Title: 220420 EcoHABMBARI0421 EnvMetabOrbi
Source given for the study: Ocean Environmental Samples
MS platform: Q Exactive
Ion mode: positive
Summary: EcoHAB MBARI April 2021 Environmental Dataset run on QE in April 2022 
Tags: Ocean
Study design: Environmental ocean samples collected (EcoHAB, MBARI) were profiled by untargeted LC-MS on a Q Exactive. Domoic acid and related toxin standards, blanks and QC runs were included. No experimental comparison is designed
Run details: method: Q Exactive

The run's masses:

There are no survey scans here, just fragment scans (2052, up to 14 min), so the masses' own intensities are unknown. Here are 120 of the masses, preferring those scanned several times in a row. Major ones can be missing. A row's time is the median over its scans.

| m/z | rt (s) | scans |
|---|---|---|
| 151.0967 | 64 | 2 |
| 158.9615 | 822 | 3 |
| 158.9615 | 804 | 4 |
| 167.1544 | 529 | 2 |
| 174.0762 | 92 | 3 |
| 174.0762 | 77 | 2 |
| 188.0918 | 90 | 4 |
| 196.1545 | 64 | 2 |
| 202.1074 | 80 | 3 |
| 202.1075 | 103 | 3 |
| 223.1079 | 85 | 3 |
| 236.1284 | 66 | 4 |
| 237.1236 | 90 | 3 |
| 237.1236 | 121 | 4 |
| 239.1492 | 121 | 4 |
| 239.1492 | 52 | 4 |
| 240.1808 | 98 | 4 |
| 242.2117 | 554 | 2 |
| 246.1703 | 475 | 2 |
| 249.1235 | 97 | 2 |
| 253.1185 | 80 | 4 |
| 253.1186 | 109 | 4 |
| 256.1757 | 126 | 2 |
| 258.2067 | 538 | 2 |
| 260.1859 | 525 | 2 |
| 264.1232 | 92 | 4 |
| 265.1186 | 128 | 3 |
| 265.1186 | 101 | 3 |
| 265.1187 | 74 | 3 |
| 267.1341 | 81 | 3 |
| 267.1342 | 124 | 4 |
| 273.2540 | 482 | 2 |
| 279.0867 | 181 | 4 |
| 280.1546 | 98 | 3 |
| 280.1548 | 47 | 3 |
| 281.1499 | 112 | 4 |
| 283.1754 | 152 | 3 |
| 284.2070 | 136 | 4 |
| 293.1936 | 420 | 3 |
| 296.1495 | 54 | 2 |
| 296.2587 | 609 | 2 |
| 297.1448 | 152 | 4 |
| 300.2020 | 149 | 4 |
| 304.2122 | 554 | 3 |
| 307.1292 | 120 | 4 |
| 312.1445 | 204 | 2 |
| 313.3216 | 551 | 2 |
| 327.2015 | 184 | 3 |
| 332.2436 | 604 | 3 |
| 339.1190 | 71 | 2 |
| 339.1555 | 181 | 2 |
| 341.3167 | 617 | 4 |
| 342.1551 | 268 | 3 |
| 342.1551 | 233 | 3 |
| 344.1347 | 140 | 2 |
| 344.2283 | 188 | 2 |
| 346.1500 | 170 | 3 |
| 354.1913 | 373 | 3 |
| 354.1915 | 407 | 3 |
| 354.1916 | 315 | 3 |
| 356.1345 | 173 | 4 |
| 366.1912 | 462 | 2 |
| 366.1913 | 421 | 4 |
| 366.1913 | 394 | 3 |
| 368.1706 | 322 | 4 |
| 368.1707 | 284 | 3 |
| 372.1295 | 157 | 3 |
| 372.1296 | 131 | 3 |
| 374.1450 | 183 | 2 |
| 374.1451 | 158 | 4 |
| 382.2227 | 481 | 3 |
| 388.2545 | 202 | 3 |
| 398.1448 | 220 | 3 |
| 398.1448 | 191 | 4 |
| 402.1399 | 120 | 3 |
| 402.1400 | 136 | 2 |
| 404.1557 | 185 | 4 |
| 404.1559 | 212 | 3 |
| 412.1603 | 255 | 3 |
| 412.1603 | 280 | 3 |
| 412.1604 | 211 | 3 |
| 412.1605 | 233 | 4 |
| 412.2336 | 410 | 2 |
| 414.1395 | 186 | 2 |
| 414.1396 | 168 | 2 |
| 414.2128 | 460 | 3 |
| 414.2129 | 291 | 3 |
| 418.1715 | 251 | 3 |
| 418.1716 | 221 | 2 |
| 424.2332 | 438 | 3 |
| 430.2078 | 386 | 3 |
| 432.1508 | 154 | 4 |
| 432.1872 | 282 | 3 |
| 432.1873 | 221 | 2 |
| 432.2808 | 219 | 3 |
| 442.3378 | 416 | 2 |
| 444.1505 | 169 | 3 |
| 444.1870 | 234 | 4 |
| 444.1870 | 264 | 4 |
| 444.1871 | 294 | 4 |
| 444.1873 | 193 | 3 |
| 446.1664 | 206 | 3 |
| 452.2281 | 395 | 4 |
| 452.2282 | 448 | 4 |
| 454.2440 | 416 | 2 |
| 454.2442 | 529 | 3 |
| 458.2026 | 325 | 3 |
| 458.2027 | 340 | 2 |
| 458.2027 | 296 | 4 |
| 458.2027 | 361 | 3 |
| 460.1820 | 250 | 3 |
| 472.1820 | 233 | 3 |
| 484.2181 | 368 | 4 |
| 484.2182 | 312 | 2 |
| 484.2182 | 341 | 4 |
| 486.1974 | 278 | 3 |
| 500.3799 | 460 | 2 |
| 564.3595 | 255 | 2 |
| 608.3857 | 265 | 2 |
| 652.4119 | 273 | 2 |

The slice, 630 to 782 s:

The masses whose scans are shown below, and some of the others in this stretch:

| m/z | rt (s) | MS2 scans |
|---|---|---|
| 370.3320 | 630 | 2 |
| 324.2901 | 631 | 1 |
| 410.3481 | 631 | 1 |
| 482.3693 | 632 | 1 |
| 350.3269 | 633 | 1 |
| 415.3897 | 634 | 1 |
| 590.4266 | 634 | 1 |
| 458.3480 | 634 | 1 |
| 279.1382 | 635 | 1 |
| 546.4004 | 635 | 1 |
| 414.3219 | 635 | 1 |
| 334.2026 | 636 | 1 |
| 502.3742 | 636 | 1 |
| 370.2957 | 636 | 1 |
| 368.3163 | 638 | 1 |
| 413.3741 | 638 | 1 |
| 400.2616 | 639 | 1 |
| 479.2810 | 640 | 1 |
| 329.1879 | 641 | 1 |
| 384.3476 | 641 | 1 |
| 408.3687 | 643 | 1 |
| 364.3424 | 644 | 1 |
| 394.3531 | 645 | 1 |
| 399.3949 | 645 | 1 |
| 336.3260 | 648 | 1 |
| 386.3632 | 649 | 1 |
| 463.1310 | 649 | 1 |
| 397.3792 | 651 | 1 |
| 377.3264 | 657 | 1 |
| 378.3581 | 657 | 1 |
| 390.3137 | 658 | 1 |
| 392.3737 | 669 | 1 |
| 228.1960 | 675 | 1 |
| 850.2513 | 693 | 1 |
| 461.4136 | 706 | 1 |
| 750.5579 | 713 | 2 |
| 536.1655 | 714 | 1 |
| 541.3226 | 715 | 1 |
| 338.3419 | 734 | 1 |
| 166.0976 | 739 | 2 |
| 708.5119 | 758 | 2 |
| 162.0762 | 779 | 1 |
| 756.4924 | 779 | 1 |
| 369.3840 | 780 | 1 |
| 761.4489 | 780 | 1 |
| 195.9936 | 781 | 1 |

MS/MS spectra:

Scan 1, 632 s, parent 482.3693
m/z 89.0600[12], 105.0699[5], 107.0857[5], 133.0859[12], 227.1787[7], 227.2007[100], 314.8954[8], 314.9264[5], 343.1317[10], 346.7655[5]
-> [M+NH4]+ of C24H48O8; a weak lead is CCCCCCCCCCCC(=O)OCCOCCOCCOCCOCCOCCO or something close to it. (p = 0.56).
Peak formulas, by exact mass:
- 89.0600 C4H9O2+
- 105.0699 C8H9+
- 107.0857 C8H11+
- 133.0859 C6H13O3+
- 227.2007 C14H27O2+

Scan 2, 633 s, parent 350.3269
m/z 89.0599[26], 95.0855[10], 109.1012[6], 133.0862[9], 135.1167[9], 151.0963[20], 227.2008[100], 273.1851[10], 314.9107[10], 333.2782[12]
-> Tentative composition C19H44NO4+. Some main peaks are unassigned, so the spectrum may be mixed.

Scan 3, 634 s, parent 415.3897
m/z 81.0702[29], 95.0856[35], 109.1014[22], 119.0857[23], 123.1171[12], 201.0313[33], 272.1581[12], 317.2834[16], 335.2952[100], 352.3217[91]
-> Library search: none. Candidate ion formulas, none certain: C24H51N2O3+ 0.14. Small ions: 123.1171 C9H15+, 119.0857 C9H11+, 109.1014 C8H13+, 95.0856 C7H11+, 81.0702 C6H9+.

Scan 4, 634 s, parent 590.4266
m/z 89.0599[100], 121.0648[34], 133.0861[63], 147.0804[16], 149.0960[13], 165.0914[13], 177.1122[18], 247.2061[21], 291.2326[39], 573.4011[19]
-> [M+NH4]+ of C31H56O9; a weak lead is CCCCCCCCCc1ccc(OCCOCCOCCOCCOCCOCCOCCOCCO)cc1 or something close to it. (p = 0.52).
Peak formulas, by exact mass:
- 121.0648 C8H9O+
- 147.0804 C10H11O+
- 149.0960 C10H13O+
- 165.0914 C10H13O2+
- 247.2061 C17H27O+
- 291.2326 C19H31O2+
- 573.4011 C31H57O9+ loss of NH3
Structure candidates for C31H56O9 [M+NH4]+, most likely first:
- CCCCCCCCCc1ccc(OCCOCCOCCOCCOCCOCCOCCOCCO)cc1, p=0.30
- CCCCCCC(C)(C)c1ccc(OCCOCCOCCOCCOCCOCCOCCOCCO)cc1, p=0.20
- something else, p=0.50

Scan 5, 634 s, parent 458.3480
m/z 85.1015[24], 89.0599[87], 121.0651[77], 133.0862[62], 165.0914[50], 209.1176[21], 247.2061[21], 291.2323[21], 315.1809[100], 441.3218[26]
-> C25H48NO6+; most likely C25H44O6 as [M+NH4]+. No structure assigned. (p = 1.00).
Peak formulas, by exact mass:
- 85.1015 C6H13+
- 121.0651 C8H9O+
- 165.0914 C10H13O2+
- 209.1176 C12H17O3+
- 247.2061 C17H27O+
- 315.1809 C16H27O6+
- 441.3218 C25H45O6+ loss of NH3
Structure candidates for C25H44O6 [M+NH4]+, most likely first:
- CCCCCCC(C)(C)c1ccc(OCCOCCOCCOCCOCCO)cc1, p=0.28
- CCCCCCCCCc1ccc(OCCOCCOCCOCCOCCO)cc1, p=0.14
- something else, p=0.58

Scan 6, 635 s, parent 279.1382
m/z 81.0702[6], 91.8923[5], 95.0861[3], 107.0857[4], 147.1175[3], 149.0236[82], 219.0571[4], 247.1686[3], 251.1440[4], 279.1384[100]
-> Tentative composition C19H19O2+. The call may need more than this one scan.

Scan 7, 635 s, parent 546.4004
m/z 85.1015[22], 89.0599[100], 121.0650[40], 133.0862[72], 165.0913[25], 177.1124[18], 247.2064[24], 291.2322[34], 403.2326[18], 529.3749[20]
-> [M+NH4]+ of C29H52O8; a weak lead is CCCCCCCCCc1ccc(OCCOCCOCCOCCOCCOCCOCCO)cc1 or something close to it. (p = 0.52).
Peak formulas, by exact mass:
- 85.1015 C6H13+
- 121.0650 C8H9O+
- 165.0913 C10H13O2+
- 247.2064 C17H27O+
- 291.2322 C19H31O2+
- 403.2326 C20H35O8+
- 529.3749 C29H53O8+ loss of NH3
Structure candidates for C29H52O8 [M+NH4]+, most likely first:
- CCCCCCCCCc1ccc(OCCOCCOCCOCCOCCOCCOCCO)cc1, p=0.22
- CCCCCCC(C)(C)c1ccc(OCCOCCOCCOCCOCCOCCOCCO)cc1, p=0.18
- something else, p=0.60

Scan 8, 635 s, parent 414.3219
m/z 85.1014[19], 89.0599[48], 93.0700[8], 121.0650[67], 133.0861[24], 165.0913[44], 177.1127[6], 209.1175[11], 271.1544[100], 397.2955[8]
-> C23H44NO5+; most likely C23H40O5 as [M+NH4]+. No structure assigned. (p = 1.00).
Peak formulas, by exact mass:
- 85.1014 C6H13+
- 93.0700 C7H9+
- 121.0650 C8H9O+
- 165.0913 C10H13O2+
- 209.1175 C12H17O3+
- 271.1544 C14H23O5+
- 397.2955 C23H41O5+ loss of NH3

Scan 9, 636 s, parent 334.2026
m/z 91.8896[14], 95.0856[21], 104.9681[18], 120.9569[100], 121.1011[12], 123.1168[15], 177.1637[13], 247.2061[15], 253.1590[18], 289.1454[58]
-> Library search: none. Formula: undetermined. Mass differences fit C2H7N to 289.1454. Small ions: 123.1168 C9H15+, 121.1011 C9H13+, 95.0856 C7H11+.

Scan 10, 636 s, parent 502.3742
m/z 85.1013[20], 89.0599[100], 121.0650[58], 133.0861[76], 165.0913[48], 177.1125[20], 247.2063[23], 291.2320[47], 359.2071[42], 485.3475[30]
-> C27H52NO7+; most likely C27H48O7 as [M+NH4]+. No structure assigned. (p = 0.99).
Peak formulas, by exact mass:
- 85.1013 C6H13+
- 121.0650 C8H9O+
- 165.0913 C10H13O2+
- 247.2063 C17H27O+
- 359.2071 C18H31O7+
- 485.3475 C27H49O7+ loss of NH3
Structure candidates for C27H48O7 [M+NH4]+, most likely first:
- CCCCCCC(C)(C)c1ccc(OCCOCCOCCOCCOCCOCCO)cc1, p=0.21
- CCCCCCCCCc1ccc(OCCOCCOCCOCCOCCOCCO)cc1, p=0.14
- something else, p=0.65

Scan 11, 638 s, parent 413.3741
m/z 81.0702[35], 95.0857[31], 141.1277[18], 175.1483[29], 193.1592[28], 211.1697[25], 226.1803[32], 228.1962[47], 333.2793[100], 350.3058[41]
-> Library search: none. Candidate ion formulas, none certain: C24H49N2O3+ 0.50. Small ions: 141.1277 C9H17O+, 95.0857 C7H11+, 81.0702 C6H9+.

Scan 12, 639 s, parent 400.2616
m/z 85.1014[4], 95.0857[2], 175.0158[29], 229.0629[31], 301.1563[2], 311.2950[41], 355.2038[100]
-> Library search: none. Candidate ion formulas, none certain: C21H39NO4P+ 0.80. If C21H39NO4P+: fragment formulas: 355.2038 C19H32O4P+, 229.0629 C10H14O4P+, 175.0158 C6H8O4P+, 85.1014 C6H13+. Mass differences fit C2H7N to 355.2038.

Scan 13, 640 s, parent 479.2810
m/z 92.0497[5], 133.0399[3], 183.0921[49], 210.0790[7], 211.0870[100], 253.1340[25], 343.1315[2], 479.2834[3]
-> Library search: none. Candidate ion formulas, none certain: C31H35N4O+ 0.43.

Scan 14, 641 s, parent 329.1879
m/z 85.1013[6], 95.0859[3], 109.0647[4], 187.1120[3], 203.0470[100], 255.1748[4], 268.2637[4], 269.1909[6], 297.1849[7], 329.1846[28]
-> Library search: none. Candidate ion formulas, none certain: C17H30O4P+ 0.27; C22H26NaO+ 0.13. Small ions: 85.1013 C6H13+.

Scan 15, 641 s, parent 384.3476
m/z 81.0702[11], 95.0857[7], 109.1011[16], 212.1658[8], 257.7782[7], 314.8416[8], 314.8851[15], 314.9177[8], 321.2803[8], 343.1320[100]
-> Tentative composition C23H46NO3+. A better scan would help confirm this. Some main peaks are unassigned, so the spectrum may be mixed.

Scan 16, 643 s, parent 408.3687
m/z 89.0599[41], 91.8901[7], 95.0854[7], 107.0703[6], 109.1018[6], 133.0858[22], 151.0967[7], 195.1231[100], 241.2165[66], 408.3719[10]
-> C22H50NO5+; most likely C22H46O5 as [M+NH4]+. No structure assigned. (p = 0.79).
Peak formulas, by exact mass:
- 95.0854 C7H11+
- 107.0703 C4H11O3+
- 109.1018 C8H13+
- 151.0967 C6H15O4+
- 195.1231 C8H19O5+
- 408.3719 precursor
Structure candidates for C22H46O5 [M+NH4]+, most likely first:
- 2-[2-[2-(2-tetradecoxyethoxy)ethoxy]ethoxy]ethanol, CCCCCCCCCCCCCCOCCOCCOCCOCCO, p=0.29
- CCCCCCCCCCCCC(C)OCCOCCOCCOCCO (in silico), p=0.03
- something else, p=0.68

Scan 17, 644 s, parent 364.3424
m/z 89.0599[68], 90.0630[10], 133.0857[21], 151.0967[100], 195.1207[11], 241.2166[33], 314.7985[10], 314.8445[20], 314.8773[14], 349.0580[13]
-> C20H46NO4+; most likely C20H42O4 as [M+NH4]+. No structure assigned. A better scan would help confirm this. (p = 0.74).
Peak formulas, by exact mass:
- 151.0967 C6H15O4+
Structure candidates for C20H42O4 [M+NH4]+, most likely first:
- 2-[2-(2-tetradecoxyethoxy)ethoxy]ethanol, CCCCCCCCCCCCCCOCCOCCOCCO, p=0.37
- 2-[2-(2-tetradecan-2-yloxyethoxy)ethoxy]ethanol, CCCCCCCCCCCCC(C)OCCOCCOCCO, p=0.04
- something else, p=0.59

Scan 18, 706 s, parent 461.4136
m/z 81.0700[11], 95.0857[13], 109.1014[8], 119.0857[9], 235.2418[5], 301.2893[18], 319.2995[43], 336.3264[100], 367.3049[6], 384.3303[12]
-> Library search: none. Formula: undetermined. Small ions: 119.0857 C9H11+, 109.1014 C8H13+, 95.0857 C7H11+, 81.0700 C6H9+.

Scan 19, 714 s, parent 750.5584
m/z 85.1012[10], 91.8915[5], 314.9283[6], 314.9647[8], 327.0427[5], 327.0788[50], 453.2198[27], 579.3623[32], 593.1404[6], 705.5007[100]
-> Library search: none. Formula: undetermined. Mass differences fit C2H7N to 705.5007. Small ions: 85.1012 C6H13+.

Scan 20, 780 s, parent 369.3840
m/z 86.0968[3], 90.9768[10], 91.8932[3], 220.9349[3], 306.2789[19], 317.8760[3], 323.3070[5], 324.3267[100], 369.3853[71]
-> Tentative composition C23H49N2O+. The call may need more than this one scan. (p = 0.76).
Peak formulas, by exact mass:
- 324.3267 C21H42NO+ loss of C2H7N
- 369.3853 precursor
Structure candidates for C23H48N2O [M+H]+, most likely first:
- Stearamidopropyl dimethylamine, CCCCCCCCCCCCCCCCCC(=O)NCCCN(C)C, p=0.56
- something else, p=0.44

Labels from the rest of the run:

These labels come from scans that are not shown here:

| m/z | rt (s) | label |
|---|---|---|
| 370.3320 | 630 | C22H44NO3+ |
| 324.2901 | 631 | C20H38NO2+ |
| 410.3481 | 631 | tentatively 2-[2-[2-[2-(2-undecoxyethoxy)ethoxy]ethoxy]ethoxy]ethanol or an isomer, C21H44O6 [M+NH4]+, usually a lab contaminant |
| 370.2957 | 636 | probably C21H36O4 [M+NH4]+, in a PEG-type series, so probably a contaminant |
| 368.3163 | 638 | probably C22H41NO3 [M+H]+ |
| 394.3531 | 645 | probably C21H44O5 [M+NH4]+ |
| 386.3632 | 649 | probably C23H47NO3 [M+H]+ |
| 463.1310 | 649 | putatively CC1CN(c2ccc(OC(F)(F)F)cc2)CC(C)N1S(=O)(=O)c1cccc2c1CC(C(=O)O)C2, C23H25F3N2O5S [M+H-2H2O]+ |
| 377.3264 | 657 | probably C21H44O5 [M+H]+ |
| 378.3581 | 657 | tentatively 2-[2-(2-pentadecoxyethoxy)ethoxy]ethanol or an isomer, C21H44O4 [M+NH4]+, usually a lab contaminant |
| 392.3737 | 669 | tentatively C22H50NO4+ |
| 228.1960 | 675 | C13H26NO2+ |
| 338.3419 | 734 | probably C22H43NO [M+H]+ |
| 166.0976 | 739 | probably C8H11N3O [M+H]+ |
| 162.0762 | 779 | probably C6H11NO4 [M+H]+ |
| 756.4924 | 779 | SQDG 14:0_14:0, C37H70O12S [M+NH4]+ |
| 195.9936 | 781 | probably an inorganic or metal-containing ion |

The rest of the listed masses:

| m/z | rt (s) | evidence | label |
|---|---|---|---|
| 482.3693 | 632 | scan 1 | tentatively CCCCCCCCCCCC(=O)OCCOCCOCCOCCOCCOCCO or an isomer, C24H48O8 [M+NH4]+, usually a lab contaminant |
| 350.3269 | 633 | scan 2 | tentatively C19H44NO4+ (the spectrum may be mixed) |
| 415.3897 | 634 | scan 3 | unlabelled |
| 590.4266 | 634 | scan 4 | tentatively CCCCCCCCCc1ccc(OCCOCCOCCOCCOCCOCCOCCOCCO)cc1 or an isomer, C31H56O9 [M+NH4]+, usually a lab contaminant |
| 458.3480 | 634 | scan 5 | probably C25H44O6 [M+NH4]+, in a PEG-type series, so probably a contaminant |
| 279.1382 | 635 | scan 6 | tentatively C19H19O2+ |
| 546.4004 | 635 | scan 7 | tentatively CCCCCCCCCc1ccc(OCCOCCOCCOCCOCCOCCOCCO)cc1 or an isomer, C29H52O8 [M+NH4]+, usually a lab contaminant |
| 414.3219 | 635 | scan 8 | probably C23H40O5 [M+NH4]+, in a PEG-type series, so probably a contaminant |
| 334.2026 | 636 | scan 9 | unlabelled |
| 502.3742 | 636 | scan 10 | probably C27H48O7 [M+NH4]+, in a PEG-type series, so probably a contaminant |
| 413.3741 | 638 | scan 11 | unlabelled |
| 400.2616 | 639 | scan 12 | unlabelled |
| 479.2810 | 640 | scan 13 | unlabelled |
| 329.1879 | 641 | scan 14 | unlabelled |
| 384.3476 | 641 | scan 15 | tentatively C23H46NO3+ (the spectrum may be mixed) |
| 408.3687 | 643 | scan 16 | probably C22H46O5 [M+NH4]+ |
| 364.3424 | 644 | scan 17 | probably C20H42O4 [M+NH4]+ |
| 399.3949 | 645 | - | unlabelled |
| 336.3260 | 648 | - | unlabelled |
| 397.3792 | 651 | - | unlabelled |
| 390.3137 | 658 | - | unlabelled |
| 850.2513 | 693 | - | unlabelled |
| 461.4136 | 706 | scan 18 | unlabelled |
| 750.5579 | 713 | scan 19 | unlabelled |
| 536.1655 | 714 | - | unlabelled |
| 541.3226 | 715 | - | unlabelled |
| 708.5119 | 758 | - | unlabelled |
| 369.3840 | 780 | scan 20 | tentatively C23H49N2O+ |
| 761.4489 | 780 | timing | probably [M+Na]+ of the molecule that gives 756.4924 (SQDG 14:0_14:0) |

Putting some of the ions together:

- At 779 s, 2 masses probably come from one molecule, SQDG 14:0_14:0 (C37H70O12S): 756.4924 [M+NH4]+ and 761.4489 [M+Na]+.